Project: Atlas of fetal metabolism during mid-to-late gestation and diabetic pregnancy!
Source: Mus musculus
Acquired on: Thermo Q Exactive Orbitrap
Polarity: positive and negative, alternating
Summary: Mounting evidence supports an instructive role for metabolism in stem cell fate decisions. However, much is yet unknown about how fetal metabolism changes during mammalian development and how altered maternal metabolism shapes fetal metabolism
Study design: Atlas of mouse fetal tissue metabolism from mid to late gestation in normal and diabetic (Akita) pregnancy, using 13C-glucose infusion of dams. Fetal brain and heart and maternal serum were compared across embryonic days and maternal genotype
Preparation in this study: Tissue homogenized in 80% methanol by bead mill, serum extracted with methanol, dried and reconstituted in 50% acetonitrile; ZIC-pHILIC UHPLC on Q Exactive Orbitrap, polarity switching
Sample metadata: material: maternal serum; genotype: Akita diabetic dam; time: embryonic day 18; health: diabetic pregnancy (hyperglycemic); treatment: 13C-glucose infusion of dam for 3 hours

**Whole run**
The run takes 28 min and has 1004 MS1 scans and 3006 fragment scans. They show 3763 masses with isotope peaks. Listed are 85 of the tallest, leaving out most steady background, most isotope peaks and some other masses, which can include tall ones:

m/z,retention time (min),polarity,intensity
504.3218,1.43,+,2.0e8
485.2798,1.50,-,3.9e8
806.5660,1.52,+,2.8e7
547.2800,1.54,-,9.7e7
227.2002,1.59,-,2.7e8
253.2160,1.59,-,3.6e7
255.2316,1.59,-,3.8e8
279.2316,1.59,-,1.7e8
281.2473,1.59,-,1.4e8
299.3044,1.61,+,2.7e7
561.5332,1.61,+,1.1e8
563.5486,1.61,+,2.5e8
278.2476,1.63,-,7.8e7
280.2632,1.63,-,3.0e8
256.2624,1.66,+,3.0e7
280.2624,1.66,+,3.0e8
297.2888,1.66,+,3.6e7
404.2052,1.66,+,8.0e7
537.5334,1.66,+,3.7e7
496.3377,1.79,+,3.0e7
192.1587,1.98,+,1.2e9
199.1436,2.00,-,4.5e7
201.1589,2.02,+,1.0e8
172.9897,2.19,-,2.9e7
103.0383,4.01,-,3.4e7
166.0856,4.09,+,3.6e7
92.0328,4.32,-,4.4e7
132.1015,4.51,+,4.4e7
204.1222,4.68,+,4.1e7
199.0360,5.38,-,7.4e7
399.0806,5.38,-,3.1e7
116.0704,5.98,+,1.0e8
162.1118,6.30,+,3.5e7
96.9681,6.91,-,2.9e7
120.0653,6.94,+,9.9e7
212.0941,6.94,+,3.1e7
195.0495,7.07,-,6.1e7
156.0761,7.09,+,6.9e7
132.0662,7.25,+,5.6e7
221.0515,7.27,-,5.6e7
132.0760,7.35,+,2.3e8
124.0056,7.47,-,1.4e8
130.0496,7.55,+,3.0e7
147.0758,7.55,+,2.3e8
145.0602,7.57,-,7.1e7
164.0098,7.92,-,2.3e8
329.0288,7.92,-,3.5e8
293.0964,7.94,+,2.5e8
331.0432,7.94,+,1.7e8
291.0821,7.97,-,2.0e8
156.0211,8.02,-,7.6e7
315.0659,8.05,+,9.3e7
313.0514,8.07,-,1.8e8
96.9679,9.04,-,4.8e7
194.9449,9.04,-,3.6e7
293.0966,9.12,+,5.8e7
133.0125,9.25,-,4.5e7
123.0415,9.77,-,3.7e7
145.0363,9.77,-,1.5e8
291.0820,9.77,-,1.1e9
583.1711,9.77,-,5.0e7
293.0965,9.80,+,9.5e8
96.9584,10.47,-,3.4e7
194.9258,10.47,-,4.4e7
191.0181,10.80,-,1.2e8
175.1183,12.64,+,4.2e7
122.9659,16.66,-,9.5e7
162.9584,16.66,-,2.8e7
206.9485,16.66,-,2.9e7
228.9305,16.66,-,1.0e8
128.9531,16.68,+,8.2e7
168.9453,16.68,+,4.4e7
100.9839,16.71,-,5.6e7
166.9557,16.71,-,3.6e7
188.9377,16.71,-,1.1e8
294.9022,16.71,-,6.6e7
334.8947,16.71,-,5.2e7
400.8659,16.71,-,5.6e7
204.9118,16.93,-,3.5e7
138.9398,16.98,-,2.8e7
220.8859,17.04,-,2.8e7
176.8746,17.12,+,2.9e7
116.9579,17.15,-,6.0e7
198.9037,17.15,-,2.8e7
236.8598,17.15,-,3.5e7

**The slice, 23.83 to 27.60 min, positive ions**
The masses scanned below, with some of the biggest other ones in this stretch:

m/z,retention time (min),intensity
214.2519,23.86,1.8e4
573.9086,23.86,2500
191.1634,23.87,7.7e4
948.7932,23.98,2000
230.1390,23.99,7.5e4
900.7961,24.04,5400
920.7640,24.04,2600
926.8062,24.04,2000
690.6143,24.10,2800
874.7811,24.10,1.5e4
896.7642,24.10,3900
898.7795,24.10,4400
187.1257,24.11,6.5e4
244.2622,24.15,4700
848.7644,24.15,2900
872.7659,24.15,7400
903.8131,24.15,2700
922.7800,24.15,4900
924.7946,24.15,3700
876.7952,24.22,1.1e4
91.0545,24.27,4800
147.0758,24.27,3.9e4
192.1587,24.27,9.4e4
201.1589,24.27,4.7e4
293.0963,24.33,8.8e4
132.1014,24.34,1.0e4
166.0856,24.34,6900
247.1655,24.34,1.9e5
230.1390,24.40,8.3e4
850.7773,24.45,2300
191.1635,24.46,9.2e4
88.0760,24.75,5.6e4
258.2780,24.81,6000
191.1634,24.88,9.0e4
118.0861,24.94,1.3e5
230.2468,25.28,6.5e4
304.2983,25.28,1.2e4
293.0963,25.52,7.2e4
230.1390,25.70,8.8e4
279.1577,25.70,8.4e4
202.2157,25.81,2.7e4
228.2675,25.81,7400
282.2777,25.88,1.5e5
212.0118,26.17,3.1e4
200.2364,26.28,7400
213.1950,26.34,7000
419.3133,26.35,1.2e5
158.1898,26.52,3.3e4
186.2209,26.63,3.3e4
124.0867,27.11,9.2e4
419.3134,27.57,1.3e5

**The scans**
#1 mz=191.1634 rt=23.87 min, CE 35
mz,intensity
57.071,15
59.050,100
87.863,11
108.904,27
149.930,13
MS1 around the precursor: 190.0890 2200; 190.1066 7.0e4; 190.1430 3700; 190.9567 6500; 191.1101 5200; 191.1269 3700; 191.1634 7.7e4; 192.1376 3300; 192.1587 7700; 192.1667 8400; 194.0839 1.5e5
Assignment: Ion C10H23O3+, likely [M+H]+ of C10H22O3; structure open. (p = 0.99). Likely class: Organooxygen compounds.
Peaks:
  m/z 57.071 C4H9+
  m/z 59.050 C3H7O+

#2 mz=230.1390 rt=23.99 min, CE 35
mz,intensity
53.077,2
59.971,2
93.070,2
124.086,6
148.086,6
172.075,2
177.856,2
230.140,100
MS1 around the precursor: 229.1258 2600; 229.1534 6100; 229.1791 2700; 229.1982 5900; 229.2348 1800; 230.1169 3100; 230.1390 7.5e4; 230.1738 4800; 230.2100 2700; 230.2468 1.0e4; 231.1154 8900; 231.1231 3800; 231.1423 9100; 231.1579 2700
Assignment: The ion is C12H16N5+. This scan alone may not settle the call. (p = 0.95).
Peaks:
  m/z 93.070 C7H9+
  m/z 124.086 C6H10N3+
  m/z 148.086 C8H10N3+
  m/z 172.075 C9H8N4+•
  m/z 230.140 C12H16N5+ precursor

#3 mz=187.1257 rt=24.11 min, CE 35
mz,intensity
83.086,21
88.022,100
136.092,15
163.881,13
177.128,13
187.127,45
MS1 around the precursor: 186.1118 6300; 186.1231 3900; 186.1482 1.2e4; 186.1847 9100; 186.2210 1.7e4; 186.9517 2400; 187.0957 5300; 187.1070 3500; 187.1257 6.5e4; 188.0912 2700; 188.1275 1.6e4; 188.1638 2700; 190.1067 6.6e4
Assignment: Likely 3-cyclohexyl-1,1-dimethylthiourea, CN(C)C(=S)NC1CCCCC1 (C9H18N2S, [M+H]+). This scan alone may not settle the call. (p = 0.73).
Chance of each structure for C9H18N2S [M+H]+:
  3-cyclohexyl-1,1-dimethylthiourea, CN(C)C(=S)NC1CCCCC1, p=73%
  other, p=27%
Peaks:
  m/z 83.086 C6H11+ (piece *C1CCCCC1)
  m/z 88.022 C3H6NS+
  m/z 187.127 C9H19N2S+ precursor

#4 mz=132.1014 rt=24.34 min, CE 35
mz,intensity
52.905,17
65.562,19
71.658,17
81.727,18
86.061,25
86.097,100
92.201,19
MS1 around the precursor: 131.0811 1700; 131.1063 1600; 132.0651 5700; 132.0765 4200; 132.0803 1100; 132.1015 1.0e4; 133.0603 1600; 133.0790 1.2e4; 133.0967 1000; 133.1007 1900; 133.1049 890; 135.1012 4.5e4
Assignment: Ion C6H14NO2+, likely [M+H]+ of C6H13NO2; structure open. (p = 0.77) Likely class: Carboxylic acids and derivatives. The spectrum may be mixed.
Chance of each structure for C6H13NO2 [M+H]+:
  Isoleucine, CCC(C)C(N)C(=O)O, p=27%
  Leucine, CC(C)CC(N)C(=O)O, p=6%
  other, p=67%
Peaks:
  m/z 86.061 C4H8NO+
  m/z 86.097 C5H12N+

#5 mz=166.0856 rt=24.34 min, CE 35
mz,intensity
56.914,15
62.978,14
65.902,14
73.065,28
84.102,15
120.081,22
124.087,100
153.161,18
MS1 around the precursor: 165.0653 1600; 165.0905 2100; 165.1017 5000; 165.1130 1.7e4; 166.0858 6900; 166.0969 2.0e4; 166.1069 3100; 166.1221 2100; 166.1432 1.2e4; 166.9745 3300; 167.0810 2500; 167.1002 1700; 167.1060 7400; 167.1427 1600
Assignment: Tentative composition C9H12NO2+. The spectrum may be mixed.

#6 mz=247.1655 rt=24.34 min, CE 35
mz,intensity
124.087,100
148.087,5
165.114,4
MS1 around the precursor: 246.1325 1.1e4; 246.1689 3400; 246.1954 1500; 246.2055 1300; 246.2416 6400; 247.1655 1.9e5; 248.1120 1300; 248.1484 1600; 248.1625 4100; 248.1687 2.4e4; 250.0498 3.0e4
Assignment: The ion is C12H19N6+. Another ion of the same compound would help confirm this. (p = 0.98).
Peaks:
  m/z 124.087 C6H10N3+
  m/z 148.087 C8H10N3+
  m/z 165.114 C8H13N4+

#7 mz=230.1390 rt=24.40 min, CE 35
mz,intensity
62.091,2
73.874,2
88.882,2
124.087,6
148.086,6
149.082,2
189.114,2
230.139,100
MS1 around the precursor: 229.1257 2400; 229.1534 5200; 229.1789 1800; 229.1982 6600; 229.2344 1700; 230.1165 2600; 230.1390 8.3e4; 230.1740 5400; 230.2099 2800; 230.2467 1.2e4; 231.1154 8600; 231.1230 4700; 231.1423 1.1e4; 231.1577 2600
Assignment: The ion is C12H16N5+. (p = 1.00). Likely class: Diazines.
Peaks:
  m/z 124.087 C6H10N3+
  m/z 148.086 C8H10N3+
  m/z 149.082 C7H9N4+
  m/z 189.114 C10H13N4+
  m/z 230.139 C12H16N5+ precursor

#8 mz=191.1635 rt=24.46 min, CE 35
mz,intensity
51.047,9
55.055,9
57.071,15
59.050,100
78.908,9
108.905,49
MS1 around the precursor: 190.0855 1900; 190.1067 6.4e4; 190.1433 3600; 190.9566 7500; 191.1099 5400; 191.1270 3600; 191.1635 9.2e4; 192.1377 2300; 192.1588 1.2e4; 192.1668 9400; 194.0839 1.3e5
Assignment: Ion C10H23O3+, likely [M+H]+ of C10H22O3; structure open. (p = 0.97). Likely class: Organooxygen compounds.
Peaks:
  m/z 55.055 C4H7+
  m/z 57.071 C4H9+
  m/z 59.050 C3H7O+

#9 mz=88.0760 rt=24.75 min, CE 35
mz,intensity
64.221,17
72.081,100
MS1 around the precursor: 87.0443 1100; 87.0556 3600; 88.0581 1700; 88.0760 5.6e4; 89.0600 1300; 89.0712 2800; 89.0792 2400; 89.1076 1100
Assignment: Tentative composition C4H10NO+. This scan alone may not settle the call.

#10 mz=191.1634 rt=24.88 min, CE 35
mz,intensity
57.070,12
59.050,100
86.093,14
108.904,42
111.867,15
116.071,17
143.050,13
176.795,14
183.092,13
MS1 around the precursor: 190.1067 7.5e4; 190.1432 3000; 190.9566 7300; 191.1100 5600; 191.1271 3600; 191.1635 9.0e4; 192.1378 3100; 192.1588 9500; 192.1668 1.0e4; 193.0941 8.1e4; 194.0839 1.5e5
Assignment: The ion is C10H23O3+. This scan alone may not settle the call.

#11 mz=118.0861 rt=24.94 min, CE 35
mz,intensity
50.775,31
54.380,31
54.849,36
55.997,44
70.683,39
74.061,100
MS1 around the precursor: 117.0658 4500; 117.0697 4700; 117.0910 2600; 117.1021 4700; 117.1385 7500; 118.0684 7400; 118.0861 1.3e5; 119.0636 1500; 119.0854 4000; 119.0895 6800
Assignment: The ion is C5H12NO2+. Much of the strong signal is not assigned to this ion.

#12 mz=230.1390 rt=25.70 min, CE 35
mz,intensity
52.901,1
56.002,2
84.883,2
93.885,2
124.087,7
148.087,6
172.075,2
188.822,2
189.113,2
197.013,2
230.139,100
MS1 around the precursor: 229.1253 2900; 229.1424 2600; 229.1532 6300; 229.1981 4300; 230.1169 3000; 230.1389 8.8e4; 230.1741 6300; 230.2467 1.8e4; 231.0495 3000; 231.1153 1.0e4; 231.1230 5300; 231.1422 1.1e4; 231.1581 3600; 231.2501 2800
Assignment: The ion is C12H16N5+. This scan alone may not settle the call. (p = 0.98).
Peaks:
  m/z 124.087 C6H10N3+
  m/z 148.087 C8H10N3+
  m/z 172.075 C9H8N4+•
  m/z 189.113 C10H13N4+
  m/z 230.139 C12H16N5+ precursor

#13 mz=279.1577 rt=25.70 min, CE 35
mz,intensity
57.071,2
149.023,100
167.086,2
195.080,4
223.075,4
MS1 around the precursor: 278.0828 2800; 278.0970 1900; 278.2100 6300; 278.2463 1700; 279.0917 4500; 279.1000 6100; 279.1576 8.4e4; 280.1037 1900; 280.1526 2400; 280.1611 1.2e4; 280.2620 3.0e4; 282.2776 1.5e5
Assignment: Ion C16H23O4+, likely [M+H]+ of C16H22O4; structure open. (p = 0.75).
Chance of each structure for C16H22O4 [M+H]+:
  Diisobutyl phthalate, CC(C)COC(=O)c1ccccc1C(=O)OCC(C)C, p=29%
  Dibutyl phthalate, CCCCOC(=O)c1ccccc1C(=O)OCCCC, p=8%
  other, p=63%
Peaks:
  m/z 149.023 C8H5O3+
  m/z 195.080 C14H11O+

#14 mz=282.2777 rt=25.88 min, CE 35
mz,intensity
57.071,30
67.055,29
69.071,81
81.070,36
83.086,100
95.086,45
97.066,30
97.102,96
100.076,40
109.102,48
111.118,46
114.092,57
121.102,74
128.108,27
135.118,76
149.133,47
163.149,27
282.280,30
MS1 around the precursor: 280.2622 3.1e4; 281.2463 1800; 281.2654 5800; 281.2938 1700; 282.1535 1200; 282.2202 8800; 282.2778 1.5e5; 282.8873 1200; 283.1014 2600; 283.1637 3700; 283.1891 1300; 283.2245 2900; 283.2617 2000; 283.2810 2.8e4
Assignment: Ion C18H36NO+, likely [M+H]+ of C18H35NO; structure open. (p = 0.72). Likely class: Fatty Acyls.
Peaks:
  m/z 57.071 C4H9+
  m/z 67.055 C5H7+
  m/z 69.071 C5H9+
  m/z 81.070 C6H9+
  m/z 83.086 C6H11+
  m/z 95.086 C7H11+
  m/z 97.066 C6H9O+
  m/z 97.102 C7H13+
  m/z 100.076 C5H10NO+
  m/z 109.102 C8H13+
  m/z 111.118 C8H15+
  m/z 114.092 C6H12NO+
  m/z 121.102 C9H13+
  m/z 128.108 C7H14NO+
  m/z 135.118 C10H15+
  m/z 149.133 C11H17+
  m/z 282.280 C18H36NO+ precursor

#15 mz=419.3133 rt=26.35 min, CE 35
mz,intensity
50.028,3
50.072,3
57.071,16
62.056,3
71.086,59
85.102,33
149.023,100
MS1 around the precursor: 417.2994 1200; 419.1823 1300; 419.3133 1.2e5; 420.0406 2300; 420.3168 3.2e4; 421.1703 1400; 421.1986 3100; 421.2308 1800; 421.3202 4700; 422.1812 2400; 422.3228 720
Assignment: The ion is best explained as C26H43O4+.
Peaks:
  m/z 57.071 C4H9+
  m/z 71.086 C5H11+
  m/z 85.102 C6H13+
  m/z 149.023 C8H5O3+

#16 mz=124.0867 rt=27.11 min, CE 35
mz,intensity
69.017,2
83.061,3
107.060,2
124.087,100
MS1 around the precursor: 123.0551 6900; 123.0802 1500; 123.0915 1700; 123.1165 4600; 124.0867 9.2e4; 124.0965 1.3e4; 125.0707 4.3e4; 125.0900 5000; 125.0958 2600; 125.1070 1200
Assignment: The ion is C6H10N3+. (p = 1.00).
Peaks:
  m/z 83.061 C4H7N2+
  m/z 107.060 C6H7N2+
  m/z 124.087 C6H10N3+ precursor

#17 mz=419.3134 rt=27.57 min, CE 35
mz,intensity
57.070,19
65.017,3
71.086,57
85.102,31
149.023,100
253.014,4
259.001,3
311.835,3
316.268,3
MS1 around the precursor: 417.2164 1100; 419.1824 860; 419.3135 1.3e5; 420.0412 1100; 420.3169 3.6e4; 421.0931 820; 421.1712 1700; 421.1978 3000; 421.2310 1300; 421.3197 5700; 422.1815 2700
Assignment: Precursor ion composition C26H43O4+; no structure assigned.
Peaks:
  m/z 57.070 C4H9+
  m/z 71.086 C5H11+
  m/z 85.102 C6H13+
  m/z 149.023 C8H5O3+

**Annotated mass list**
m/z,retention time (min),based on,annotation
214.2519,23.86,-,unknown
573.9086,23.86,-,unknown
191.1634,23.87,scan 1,probably C10H22O3 [M+H]+
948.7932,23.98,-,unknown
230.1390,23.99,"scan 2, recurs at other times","probably C12H16N5+ (perhaps background, or a peak's tail)"
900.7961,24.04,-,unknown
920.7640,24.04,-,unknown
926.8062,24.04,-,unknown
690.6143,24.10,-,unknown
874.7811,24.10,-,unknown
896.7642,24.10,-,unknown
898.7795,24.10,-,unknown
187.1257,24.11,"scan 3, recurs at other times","likely 3-cyclohexyl-1,1-dimethylthiourea, C9H18N2S [M+H]+ (perhaps background, or a peak's tail)"
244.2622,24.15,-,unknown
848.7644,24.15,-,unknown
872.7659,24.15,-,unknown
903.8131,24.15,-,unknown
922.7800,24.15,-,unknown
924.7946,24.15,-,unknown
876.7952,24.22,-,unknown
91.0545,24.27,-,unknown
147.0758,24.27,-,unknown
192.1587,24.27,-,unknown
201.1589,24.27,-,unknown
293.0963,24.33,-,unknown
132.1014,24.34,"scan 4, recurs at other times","probably C6H13NO2 [M+H]+ (the spectrum may be mixed) (perhaps background, or a peak's tail)"
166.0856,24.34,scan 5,tentatively C9H12NO2+ (the spectrum may be mixed)
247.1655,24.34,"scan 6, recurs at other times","probably C12H19N6+ (perhaps background, or a peak's tail)"
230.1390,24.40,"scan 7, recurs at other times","C12H16N5+ (perhaps background, or a peak's tail)"
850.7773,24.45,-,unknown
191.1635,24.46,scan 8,probably C10H22O3 [M+H]+
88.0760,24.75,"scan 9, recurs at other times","tentatively C4H10NO+ (perhaps background, or a peak's tail)"
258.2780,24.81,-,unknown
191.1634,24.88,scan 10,probably C10H23O3+
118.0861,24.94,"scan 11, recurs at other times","probably C5H12NO2+ (the spectrum may be mixed) (perhaps background, or a peak's tail)"
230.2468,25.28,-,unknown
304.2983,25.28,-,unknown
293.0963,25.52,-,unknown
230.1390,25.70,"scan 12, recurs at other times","probably C12H16N5+ (perhaps background, or a peak's tail)"
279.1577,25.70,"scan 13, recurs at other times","probably C16H22O4 [M+H]+ (perhaps background, or a peak's tail)"
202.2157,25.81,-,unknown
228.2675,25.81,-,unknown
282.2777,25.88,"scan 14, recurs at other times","probably C18H35NO [M+H]+ (perhaps background, or a peak's tail)"
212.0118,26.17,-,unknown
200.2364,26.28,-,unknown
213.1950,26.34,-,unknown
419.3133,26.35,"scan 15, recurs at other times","C26H43O4+ (perhaps background, or a peak's tail)"
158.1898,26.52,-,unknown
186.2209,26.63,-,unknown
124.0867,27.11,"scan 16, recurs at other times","C6H10N3+ (perhaps background, or a peak's tail)"
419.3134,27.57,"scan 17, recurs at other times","C26H43O4+ (perhaps background, or a peak's tail)"